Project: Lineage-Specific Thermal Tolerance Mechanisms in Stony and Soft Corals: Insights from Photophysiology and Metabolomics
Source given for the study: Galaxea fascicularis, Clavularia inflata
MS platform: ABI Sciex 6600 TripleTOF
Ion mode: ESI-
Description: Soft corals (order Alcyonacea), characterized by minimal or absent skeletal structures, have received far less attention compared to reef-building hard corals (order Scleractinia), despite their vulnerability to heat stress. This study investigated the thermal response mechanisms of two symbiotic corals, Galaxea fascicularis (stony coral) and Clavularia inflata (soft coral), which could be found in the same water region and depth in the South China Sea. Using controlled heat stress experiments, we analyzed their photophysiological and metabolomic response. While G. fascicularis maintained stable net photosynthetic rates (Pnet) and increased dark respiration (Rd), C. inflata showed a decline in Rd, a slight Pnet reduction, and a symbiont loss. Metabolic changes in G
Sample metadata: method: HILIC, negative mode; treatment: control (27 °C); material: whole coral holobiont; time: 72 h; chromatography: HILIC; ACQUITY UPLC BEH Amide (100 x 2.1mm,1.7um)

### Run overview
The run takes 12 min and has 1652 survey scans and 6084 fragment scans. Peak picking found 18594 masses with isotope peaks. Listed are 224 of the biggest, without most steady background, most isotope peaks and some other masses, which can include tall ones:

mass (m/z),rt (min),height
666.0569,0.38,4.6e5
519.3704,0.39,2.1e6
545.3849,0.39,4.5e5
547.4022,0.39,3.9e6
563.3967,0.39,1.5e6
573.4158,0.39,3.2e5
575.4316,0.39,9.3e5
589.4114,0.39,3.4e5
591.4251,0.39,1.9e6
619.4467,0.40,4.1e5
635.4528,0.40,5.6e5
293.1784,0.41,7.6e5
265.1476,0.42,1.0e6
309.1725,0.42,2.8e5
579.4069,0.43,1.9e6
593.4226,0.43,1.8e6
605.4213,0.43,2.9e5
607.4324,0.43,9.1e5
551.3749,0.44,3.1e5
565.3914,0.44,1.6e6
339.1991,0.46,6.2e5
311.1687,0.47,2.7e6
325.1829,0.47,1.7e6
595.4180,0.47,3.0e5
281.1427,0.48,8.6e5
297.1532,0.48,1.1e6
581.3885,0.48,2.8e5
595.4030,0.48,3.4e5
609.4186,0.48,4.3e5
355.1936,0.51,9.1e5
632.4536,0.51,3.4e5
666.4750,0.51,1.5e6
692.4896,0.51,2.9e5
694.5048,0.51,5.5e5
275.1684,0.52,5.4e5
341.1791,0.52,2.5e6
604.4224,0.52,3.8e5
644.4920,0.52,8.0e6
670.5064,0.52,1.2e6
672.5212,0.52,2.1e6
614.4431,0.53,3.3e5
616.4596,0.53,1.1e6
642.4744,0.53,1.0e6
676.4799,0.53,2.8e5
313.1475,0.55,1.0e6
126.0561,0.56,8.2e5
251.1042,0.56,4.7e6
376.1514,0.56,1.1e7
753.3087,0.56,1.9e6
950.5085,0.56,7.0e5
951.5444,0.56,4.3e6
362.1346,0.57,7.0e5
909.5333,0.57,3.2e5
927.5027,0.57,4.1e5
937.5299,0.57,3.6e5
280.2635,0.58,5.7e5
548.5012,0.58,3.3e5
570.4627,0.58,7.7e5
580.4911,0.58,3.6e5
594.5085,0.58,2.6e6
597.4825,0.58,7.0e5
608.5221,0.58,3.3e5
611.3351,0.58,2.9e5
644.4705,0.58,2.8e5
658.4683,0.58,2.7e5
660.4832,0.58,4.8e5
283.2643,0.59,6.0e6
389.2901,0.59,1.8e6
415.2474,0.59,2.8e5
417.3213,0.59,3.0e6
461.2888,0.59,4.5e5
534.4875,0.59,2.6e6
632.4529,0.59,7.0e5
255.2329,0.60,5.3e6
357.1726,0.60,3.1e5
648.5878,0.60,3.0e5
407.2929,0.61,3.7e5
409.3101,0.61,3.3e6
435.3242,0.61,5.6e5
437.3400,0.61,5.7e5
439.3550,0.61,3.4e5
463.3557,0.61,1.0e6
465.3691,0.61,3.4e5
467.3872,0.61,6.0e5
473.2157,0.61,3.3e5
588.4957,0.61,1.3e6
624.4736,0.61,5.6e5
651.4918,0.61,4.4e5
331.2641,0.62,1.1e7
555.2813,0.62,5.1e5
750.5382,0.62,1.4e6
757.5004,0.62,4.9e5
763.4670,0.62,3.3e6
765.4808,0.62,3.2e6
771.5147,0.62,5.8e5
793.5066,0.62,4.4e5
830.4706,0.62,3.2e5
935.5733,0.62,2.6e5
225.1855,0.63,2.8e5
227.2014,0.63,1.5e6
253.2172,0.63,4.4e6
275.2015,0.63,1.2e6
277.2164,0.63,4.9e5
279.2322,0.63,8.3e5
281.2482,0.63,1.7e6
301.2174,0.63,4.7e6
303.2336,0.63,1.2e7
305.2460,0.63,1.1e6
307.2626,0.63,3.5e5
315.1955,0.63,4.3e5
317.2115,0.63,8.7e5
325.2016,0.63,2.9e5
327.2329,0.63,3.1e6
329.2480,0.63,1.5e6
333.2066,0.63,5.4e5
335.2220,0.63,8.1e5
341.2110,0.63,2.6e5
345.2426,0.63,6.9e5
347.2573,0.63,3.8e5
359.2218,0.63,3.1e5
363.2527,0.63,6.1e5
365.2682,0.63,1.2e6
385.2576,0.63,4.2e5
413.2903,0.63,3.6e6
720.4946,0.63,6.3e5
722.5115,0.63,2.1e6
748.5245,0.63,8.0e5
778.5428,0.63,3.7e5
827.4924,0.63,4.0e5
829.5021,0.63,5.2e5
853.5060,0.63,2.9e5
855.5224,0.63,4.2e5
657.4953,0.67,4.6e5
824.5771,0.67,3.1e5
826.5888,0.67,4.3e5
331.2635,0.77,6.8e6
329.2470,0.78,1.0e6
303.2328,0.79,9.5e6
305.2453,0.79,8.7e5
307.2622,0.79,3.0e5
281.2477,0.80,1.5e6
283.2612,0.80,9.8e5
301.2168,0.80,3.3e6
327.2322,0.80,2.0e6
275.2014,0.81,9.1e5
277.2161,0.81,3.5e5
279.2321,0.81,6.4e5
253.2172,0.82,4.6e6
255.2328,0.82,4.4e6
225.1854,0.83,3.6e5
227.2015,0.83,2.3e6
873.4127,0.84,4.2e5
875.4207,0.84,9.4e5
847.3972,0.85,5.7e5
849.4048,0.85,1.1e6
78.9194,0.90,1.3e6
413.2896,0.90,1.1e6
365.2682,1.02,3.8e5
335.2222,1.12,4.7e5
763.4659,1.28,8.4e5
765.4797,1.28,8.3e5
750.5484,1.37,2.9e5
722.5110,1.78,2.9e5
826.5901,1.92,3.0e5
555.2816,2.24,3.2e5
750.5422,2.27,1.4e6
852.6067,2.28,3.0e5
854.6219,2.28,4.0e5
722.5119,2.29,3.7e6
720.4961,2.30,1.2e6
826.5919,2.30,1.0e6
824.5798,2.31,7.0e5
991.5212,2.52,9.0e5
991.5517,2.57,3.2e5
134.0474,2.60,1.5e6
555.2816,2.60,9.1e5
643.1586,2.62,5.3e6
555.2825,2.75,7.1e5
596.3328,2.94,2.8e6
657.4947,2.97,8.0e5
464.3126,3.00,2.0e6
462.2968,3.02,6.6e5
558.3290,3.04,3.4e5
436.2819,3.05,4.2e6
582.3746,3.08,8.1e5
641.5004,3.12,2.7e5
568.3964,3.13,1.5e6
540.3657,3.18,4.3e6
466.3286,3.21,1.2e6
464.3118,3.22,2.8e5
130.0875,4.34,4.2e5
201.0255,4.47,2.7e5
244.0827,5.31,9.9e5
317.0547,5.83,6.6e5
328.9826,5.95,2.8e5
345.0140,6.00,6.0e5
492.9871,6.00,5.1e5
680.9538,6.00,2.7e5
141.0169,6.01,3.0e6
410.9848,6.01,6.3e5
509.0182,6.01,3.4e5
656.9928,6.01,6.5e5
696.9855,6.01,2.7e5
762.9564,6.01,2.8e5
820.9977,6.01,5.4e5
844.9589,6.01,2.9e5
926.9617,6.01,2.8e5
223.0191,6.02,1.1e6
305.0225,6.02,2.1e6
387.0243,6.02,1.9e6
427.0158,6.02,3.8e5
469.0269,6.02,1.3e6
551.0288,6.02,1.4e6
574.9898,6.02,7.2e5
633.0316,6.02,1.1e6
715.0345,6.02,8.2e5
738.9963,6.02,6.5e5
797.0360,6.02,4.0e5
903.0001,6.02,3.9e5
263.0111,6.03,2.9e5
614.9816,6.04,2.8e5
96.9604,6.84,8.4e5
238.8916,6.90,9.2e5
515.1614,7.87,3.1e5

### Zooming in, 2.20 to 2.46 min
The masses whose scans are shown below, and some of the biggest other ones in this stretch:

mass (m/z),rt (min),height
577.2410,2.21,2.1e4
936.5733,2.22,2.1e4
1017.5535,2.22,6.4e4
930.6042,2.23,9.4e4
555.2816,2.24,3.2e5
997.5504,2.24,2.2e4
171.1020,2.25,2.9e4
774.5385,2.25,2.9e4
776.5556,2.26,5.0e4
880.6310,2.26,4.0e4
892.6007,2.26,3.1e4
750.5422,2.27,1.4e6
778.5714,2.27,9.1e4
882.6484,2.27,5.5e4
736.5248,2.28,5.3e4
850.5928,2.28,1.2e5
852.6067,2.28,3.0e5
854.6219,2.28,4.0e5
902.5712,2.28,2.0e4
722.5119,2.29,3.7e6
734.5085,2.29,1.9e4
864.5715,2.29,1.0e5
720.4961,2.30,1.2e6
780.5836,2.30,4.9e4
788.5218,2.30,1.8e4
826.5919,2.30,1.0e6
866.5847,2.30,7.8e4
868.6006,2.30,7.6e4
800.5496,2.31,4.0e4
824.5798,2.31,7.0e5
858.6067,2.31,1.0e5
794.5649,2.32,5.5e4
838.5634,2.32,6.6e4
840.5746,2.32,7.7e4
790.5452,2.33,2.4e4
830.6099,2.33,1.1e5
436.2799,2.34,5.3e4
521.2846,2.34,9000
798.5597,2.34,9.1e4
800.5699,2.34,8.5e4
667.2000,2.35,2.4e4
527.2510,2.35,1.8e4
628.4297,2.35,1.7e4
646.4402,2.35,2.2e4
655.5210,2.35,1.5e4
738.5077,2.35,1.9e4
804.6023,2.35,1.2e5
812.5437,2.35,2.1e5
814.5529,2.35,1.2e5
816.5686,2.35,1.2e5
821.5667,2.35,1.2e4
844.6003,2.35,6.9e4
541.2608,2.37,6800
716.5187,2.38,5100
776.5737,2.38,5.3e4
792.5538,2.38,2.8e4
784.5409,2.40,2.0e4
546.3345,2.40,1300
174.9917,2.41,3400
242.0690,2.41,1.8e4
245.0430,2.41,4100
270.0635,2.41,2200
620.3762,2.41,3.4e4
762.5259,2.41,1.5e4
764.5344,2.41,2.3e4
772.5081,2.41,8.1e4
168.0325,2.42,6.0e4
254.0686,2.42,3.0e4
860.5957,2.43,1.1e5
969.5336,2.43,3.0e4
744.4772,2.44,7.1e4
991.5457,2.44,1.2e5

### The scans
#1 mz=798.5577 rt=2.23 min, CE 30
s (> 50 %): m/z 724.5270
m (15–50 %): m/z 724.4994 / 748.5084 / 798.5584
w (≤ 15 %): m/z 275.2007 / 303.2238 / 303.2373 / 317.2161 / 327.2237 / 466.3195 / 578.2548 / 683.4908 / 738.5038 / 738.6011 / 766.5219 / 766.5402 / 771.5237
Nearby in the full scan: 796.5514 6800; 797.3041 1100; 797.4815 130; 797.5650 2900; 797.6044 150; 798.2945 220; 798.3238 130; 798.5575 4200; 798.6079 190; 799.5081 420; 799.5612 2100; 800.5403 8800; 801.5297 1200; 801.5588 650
Ion formula probably C44H81NO9P-. Estimated probability 0.88. Class: Glycerophospholipids. This scan alone may not settle the call.
Fragment ions: 275.2007 = C18H27O2-; 466.3195 = C26H44NO6-; 724.4994 = C41H73O8P-•; 724.5270 = C41H75NO7P- (C3H6O2 lost); 738.5038 = C41H73NO8P- (C3H8O lost); 748.5084 = C43H73O8P-•; 766.5402 = C43H77NO8P- (CH4O lost); 798.5584 = C44H81NO9P- precursor

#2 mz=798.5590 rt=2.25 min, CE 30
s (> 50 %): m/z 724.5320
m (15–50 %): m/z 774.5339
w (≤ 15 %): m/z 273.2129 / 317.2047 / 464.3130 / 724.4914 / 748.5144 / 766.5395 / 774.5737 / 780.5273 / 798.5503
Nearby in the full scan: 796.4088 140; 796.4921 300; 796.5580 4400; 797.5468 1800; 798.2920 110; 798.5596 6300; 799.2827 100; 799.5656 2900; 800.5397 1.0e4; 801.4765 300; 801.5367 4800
Ion formula probably C42H82NNaO9P-. This ion alone may not settle the call.

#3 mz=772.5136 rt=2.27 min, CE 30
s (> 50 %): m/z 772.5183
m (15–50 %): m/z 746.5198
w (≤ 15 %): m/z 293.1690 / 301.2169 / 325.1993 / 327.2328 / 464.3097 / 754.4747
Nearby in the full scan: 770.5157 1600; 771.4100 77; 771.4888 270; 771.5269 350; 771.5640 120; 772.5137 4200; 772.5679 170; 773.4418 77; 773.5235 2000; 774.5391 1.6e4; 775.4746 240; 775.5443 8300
Ion formula probably C41H75NO10P-.

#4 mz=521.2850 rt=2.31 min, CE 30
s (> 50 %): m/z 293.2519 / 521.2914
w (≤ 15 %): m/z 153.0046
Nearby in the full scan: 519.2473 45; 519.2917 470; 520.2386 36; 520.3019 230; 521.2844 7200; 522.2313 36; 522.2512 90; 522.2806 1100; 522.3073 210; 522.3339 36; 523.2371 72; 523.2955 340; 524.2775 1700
Ion formula probably C25H46O9P-. This scan alone may not settle the call.

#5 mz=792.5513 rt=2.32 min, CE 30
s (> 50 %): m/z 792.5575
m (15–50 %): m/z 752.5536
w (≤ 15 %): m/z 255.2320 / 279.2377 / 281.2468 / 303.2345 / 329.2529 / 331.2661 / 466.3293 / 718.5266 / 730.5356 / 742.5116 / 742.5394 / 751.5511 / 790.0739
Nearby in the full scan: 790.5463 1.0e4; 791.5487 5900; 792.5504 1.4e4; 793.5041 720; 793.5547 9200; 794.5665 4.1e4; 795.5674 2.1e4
Ion C45H79NO8P-, likely [M-H]- of C45H80NO8P; structure open. Estimated probability 0.79. Class: Glycerophospholipids.
Fragment ions: 255.2320 = C16H31O2-; 303.2345 = C20H31O2-; 331.2661 = C22H35O2-; 742.5394 = C41H77NO8P- (C4H2 lost); 792.5575 = C45H79NO8P- precursor

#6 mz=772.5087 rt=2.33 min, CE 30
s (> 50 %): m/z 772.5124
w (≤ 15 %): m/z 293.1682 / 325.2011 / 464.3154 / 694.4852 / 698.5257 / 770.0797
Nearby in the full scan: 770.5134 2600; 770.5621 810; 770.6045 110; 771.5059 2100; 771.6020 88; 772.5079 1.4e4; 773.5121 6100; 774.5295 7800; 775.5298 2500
Tentatively CCCCCCCCCCCCCCCCC=COCC(COP(=O)(O)OCCN)OC(=O)CC=CCC1C(O)CC(O)C1C=CC(O)CCCCC or a related isomer (C41H76NO10P, [M-H]-). Estimated probability 0.51. Class: Glycerophospholipids.
Fragment ions: 325.2011 = C18H29O5-; 464.3154 = C23H47NO6P-; 772.5124 = C41H75NO10P- precursor
Candidates for C41H76NO10P [M-H]-, with the chance of each: 39% CCCCCCCCCCCCCCCCC=COCC(COP(=O)(O)OCCN)OC(=O)CC=CCC1C(O)CC(O)C1C=CC(O)CCCCC; 27% CCCCCCCCCCCCCCCCC=COC(COC(=O)CC=CCC1C(O)CC(O)C1C=CC(O)CCCCC)COP(=O)(O)OCCN; 34% other

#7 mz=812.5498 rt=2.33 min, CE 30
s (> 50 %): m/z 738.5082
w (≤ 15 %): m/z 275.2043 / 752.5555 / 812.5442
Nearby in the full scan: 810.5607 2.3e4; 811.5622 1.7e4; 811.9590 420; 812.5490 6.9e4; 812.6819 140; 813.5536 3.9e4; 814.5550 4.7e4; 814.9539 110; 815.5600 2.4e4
The ion is C44H79NO10P-. Estimated probability 0.97. Class: Glycerophospholipids.
Fragment ions: 738.5082 = C41H73NO8P- (C3H6O2 lost); 812.5442 = C44H79NO10P- precursor

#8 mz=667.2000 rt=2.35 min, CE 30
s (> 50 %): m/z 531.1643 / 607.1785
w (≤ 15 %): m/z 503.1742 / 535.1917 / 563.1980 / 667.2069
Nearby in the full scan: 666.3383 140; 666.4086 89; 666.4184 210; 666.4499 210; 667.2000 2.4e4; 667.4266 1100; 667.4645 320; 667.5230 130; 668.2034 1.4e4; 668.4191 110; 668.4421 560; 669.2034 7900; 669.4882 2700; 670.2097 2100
Ion formula probably C34H35O14-. Estimated probability 0.57.
Fragment ions: 531.1643 = C30H27O9- (C4H8O5 lost); 607.1785 = C32H31O12- (C2H4O2 lost); 667.2069 = C34H35O14- precursor

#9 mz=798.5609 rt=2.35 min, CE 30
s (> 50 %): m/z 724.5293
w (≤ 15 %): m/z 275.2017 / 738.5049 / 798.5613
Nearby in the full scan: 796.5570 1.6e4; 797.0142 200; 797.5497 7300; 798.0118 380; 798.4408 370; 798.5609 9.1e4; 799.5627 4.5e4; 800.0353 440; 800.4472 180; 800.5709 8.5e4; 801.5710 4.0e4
The ion is C42H82NNaO9P-. This ion alone may not settle the call. Estimated probability 0.90.
Fragment ions: 275.2017 = C18H27O2-; 798.5613 = C42H82NNaO9P- precursor

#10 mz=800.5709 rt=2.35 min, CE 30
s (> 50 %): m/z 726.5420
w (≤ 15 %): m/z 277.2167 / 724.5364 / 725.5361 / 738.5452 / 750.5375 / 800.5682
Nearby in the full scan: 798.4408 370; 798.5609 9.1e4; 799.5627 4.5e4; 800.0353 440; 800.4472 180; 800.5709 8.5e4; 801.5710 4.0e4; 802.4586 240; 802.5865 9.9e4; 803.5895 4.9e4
Ion formula probably C44H81NO9P-. The selected precursor is its M+2 isotope peak. Estimated probability 0.88.

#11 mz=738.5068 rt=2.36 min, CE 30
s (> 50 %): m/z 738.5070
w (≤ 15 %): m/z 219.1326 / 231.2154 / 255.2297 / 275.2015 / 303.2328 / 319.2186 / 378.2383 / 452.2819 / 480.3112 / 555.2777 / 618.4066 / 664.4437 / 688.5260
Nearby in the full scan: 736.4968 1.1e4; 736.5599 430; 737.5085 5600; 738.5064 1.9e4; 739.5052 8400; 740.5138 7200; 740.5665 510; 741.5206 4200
Comes out with scan 7, which has this ion among its fragments, so it may be a piece broken off in the ion source. Going by this scan only: Ion C41H73NO8P-, likely [M-H]- of C41H74NO8P; structure open. Estimated probability 1.00. Class: Glycerophospholipids.
Fragment ions: 275.2015 = C18H27O2-; 303.2328 = C20H31O2-; 378.2383 = C18H37NO5P-; 480.3112 = C23H47NO7P-; 664.4437 = C38H65O7P-•; 738.5070 = C41H73NO8P- precursor

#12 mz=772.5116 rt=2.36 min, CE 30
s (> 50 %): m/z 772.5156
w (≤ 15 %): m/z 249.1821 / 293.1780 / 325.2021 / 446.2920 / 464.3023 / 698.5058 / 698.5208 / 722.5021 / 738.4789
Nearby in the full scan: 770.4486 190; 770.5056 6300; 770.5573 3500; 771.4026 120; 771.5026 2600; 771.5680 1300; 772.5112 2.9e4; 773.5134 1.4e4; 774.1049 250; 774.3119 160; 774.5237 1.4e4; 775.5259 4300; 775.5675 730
Ion formula probably C41H75NO10P-. This scan alone may not settle the call. Estimated probability 0.70.
Fragment ions: 325.2021 = C18H29O5-; 446.2920 = C26H40NO5-; 464.3023 = C26H42NO6-; 722.5021 = C37H73NO10P- (C4H2 lost); 738.4789 = C41H71O9P-•; 772.5156 = C41H75NO10P- precursor

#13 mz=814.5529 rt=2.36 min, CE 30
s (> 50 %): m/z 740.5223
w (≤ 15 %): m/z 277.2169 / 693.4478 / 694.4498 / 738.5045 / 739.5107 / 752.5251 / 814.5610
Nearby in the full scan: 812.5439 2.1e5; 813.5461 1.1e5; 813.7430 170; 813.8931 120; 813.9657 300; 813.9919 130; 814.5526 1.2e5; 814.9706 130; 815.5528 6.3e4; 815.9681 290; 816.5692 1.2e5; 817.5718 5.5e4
Probably PC 34:4, C42H76NO8P, as [M+CH3COO]-. The selected precursor is its M+2 isotope peak. Estimated probability 0.74.

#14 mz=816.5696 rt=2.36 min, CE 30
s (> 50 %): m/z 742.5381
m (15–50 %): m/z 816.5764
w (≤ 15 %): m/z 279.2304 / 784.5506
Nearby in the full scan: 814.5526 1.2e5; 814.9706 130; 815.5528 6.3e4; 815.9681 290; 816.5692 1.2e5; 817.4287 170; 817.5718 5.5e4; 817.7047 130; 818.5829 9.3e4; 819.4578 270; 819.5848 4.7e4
Lipid PC 34:2 (C42H80NO8P, [M+CH3COO]-); chains and positions are not fixed. Estimated probability 0.94.
Fragment ions: 742.5381 = C41H77NO8P- (C3H6O2 lost); 784.5506 = C43H79NO9P- (CH4O lost); 816.5764 = C44H83NO10P- precursor

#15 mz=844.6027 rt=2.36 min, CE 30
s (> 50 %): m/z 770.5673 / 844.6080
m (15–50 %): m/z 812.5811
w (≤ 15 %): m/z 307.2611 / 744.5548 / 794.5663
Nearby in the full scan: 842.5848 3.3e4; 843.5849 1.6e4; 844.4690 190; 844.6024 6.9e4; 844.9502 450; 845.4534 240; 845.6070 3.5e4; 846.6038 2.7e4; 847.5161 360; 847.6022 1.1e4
Ion C46H87NO10P-, likely [M+CH3COO]- of C44H84NO8P; structure open. Estimated probability 0.88. Class: Glycerophospholipids.
Fragment ions: 770.5673 = C43H81NO8P- (C3H6O2 lost); 812.5811 = C45H83NO9P- (CH4O lost); 844.6080 = C46H87NO10P- precursor

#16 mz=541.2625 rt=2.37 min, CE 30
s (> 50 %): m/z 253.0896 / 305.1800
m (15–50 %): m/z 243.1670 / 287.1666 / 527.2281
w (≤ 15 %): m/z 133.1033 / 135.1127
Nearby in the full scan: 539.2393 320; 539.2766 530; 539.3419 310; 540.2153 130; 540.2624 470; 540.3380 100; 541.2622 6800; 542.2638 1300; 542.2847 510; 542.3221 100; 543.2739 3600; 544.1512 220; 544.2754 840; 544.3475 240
Fragments with one fitting formula: 135.1127 C5H15N2O2-, 133.1033 C10H13-.

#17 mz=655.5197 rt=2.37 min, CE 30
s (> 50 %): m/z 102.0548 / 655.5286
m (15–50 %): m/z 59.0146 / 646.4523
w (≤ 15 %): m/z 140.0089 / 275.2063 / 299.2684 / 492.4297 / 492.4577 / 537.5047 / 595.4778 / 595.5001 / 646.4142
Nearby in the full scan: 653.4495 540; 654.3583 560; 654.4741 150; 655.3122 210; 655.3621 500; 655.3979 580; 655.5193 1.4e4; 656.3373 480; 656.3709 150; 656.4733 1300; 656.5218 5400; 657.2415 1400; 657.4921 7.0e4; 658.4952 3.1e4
Fragments with one fitting formula: 102.0548 C4H8NO2-, 59.0146 C2H3O2-.

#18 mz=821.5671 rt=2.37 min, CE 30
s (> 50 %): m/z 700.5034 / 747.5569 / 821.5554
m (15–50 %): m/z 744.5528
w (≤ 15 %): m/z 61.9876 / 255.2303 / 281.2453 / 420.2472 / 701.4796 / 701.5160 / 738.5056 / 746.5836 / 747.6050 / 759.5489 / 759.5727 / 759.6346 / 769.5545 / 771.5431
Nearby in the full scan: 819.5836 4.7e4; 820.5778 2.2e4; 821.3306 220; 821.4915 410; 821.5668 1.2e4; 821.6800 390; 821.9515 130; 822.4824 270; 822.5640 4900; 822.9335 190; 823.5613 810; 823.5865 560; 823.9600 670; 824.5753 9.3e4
Ion formula probably C47H82O9P-.

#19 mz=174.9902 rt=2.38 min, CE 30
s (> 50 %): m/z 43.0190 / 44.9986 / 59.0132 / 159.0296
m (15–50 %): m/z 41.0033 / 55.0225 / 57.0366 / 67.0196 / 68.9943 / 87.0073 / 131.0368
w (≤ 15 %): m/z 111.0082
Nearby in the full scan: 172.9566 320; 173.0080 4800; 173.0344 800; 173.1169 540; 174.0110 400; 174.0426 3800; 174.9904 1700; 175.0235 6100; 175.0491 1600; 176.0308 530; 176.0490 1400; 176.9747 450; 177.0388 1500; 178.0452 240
Fragments with one fitting formula: 111.0082 C5H3O3-, 59.0132 C2H3O2-, 43.0190 C2H3O-, 41.0033 C2HO-. The spectrum may be mixed.

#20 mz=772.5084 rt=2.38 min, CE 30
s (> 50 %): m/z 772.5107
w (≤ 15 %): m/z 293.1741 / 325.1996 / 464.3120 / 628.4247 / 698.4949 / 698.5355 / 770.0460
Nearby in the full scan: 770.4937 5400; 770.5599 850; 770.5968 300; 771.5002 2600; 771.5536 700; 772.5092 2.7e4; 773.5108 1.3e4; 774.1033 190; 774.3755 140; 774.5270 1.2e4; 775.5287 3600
Tentatively CCCCCCCCCCCCCCCCC=COCC(COP(=O)(O)OCCN)OC(=O)CC=CCC1C(O)CC(O)C1C=CC(O)CCCCC or a related isomer (C41H76NO10P, [M-H]-). Estimated probability 0.51. Class: Glycerophospholipids.
Fragment ions: 293.1741 = C17H25O4-; 325.1996 = C18H29O5-; 464.3120 = C23H47NO6P-; 628.4247 = C38H61O5P-•; 772.5107 = C41H75NO10P- precursor
Candidates for C41H76NO10P [M-H]-, with the chance of each: 39% CCCCCCCCCCCCCCCCC=COCC(COP(=O)(O)OCCN)OC(=O)CC=CCC1C(O)CC(O)C1C=CC(O)CCCCC; 27% CCCCCCCCCCCCCCCCC=COC(COC(=O)CC=CCC1C(O)CC(O)C1C=CC(O)CCCCC)COP(=O)(O)OCCN; 34% other

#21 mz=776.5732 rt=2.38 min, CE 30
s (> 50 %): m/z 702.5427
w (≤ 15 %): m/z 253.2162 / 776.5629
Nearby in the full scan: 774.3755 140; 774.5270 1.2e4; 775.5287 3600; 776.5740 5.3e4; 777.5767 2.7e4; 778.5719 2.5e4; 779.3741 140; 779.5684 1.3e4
Ion C42H83NO9P-, likely [M+CH3COO]- of C40H80NO7P; structure open. Estimated probability 0.92. Class: Glycerophospholipids.
Fragment ions: 253.2162 = C16H29O2-; 702.5427 = C39H77NO7P- (C3H6O2 lost)

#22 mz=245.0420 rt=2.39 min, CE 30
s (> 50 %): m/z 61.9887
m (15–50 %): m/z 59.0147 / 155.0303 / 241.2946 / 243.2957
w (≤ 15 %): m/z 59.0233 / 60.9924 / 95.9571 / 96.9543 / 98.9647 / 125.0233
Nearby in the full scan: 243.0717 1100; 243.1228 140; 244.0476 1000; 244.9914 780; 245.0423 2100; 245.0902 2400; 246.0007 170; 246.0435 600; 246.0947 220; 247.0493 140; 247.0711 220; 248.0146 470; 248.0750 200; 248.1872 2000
Fragments with one fitting formula: 59.0147 C2H3O2-. The spectrum may be mixed.

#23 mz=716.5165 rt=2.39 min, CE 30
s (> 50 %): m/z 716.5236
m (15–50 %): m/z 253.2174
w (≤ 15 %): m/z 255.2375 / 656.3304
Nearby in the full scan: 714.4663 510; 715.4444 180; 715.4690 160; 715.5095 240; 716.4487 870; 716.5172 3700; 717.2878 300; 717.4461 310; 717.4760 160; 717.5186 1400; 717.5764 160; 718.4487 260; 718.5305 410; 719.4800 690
Probably PE 34:1, C39H76NO8P, as [M-H]-. This scan alone may not settle the call. Estimated probability 0.83.
Fragment ions: 253.2174 = C16H29O2-; 716.5236 = C39H75NO8P- precursor

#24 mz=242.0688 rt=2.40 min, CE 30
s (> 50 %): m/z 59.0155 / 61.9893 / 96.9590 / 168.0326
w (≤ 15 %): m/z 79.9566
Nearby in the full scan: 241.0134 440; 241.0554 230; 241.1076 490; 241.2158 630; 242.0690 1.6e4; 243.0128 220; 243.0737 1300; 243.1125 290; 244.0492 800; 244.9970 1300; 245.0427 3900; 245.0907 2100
Formula candidates: C7H16NO6S- 0.71. If C7H16NO6S-: assigned ions: 168.0326 C4H10NO4S-, 96.9590 HO4S-.

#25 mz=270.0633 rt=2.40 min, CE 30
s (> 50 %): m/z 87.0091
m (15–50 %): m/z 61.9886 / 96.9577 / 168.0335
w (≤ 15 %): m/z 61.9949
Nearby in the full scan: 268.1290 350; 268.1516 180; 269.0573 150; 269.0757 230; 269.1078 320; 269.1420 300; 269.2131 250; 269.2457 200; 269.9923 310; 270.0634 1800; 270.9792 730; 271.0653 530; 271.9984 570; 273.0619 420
Fragments with one fitting formula: 87.0091 C3H3O3-.

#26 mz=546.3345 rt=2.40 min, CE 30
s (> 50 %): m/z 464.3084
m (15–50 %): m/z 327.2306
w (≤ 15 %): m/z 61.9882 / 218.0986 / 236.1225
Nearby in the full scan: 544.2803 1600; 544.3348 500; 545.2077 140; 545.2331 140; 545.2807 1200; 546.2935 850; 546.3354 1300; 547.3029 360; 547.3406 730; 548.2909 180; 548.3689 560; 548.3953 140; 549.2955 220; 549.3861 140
Formula candidates: C30H48N3O4S- 0.08.

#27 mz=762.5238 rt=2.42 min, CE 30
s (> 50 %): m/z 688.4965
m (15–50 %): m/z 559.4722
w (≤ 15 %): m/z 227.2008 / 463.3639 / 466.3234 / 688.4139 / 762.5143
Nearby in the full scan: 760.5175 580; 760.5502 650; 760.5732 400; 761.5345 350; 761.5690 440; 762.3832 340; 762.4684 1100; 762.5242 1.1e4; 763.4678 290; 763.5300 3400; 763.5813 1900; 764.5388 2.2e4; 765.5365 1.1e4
Ion formula probably C40H77NO10P-. This ion alone may not settle the call.

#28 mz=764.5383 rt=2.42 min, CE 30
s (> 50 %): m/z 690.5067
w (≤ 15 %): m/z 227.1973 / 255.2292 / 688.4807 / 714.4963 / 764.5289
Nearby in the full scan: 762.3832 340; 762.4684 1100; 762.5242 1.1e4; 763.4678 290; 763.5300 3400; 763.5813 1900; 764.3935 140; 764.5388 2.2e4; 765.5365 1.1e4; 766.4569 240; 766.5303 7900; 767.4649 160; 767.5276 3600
Lipid PC 30:0 (C38H76NO8P, [M+CH3COO]-); chains and positions are not fixed. Estimated probability 0.96.
Fragment ions: 690.5067 = C37H73NO8P- (C3H6O2 lost)

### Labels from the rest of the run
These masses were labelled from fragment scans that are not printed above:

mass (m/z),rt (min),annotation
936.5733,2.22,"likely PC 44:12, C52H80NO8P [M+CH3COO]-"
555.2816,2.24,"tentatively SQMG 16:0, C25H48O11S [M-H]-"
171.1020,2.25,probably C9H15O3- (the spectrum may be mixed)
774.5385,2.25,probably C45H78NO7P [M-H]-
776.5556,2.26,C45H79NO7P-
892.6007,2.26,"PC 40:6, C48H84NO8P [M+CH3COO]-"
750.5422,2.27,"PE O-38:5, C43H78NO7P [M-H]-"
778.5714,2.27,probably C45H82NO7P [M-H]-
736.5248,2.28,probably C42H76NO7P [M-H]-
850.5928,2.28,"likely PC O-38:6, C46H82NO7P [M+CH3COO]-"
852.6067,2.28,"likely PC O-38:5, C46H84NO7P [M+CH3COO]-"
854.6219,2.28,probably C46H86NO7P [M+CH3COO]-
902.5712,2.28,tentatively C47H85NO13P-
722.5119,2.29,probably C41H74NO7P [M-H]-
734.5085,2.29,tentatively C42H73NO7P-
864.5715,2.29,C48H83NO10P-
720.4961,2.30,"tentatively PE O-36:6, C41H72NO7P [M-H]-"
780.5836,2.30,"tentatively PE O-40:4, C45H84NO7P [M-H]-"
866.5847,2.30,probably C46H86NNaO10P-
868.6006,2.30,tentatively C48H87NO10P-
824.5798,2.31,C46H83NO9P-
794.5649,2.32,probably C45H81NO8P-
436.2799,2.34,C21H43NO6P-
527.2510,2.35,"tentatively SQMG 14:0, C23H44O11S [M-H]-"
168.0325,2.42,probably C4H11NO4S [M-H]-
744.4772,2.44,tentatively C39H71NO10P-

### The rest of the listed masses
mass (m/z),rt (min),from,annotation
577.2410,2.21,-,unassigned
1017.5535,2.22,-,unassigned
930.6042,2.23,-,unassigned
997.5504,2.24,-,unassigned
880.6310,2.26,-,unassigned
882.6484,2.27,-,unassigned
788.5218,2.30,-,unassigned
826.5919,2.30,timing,probably [M+HCOO]- of the molecule that gives 780.5836 (tentatively PE O-40:4)
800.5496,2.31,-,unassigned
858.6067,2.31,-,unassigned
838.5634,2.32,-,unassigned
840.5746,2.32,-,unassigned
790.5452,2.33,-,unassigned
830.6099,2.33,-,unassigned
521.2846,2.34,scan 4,tentatively C25H46O9P-
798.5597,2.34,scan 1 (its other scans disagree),tentatively C44H81NO9P-
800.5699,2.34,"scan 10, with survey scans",probably an isotope peak of 798.5597
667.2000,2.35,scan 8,tentatively C34H35O14-
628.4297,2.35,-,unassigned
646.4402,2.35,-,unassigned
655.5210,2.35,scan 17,unassigned
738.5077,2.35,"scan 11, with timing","C41H73NO8P-, probably an in-source fragment of the molecule that gives 812.5437 (C44H79NO10P-)"
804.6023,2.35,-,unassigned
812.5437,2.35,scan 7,C44H79NO10P-
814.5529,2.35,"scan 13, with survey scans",probably an isotope peak of 812.5437
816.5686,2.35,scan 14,"PC 34:2, C42H80NO8P [M+CH3COO]-"
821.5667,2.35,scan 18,tentatively C47H82O9P-
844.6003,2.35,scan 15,probably C44H84NO8P [M+CH3COO]-
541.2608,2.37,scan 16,unassigned
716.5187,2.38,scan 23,"likely PE 34:1, C39H76NO8P [M-H]-"
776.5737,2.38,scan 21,probably C40H80NO7P [M+CH3COO]-
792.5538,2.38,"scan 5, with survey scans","probably an isotope peak of 790.5564, and not the ion that its scan alone suggests"
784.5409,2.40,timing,probably [M-H+HCOONa]- of the molecule that gives 776.5737 (C40H80NO7P)
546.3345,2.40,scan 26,unassigned
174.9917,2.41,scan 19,unassigned
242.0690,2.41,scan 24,unassigned
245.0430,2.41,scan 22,unassigned
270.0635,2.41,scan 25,unassigned
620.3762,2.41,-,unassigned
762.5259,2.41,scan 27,tentatively C40H77NO10P-
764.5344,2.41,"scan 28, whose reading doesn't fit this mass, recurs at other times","unassigned (perhaps background, or a peak's tail)"
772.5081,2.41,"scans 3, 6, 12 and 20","tentatively CCCCCCCCCCCCCCCCC=COCC(COP(=O)(O)OCCN)OC(=O)CC=CCC1C(O)CC(O)C1C=CC(O)CCCCC or an isomer, C41H76NO10P [M-H]-"
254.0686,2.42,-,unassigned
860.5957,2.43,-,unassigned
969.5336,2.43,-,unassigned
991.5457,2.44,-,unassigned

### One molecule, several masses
- At 2.30 min, 2 masses probably come from one molecule, tentatively PE O-40:4 (C45H84NO7P): 780.5836 [M-H]- and 826.5919 [M+HCOO]-.
- At 2.38 min, 2 masses probably come from one molecule, C40H80NO7P: 776.5737 [M+CH3COO]- and 784.5409 [M-H+HCOONa]-.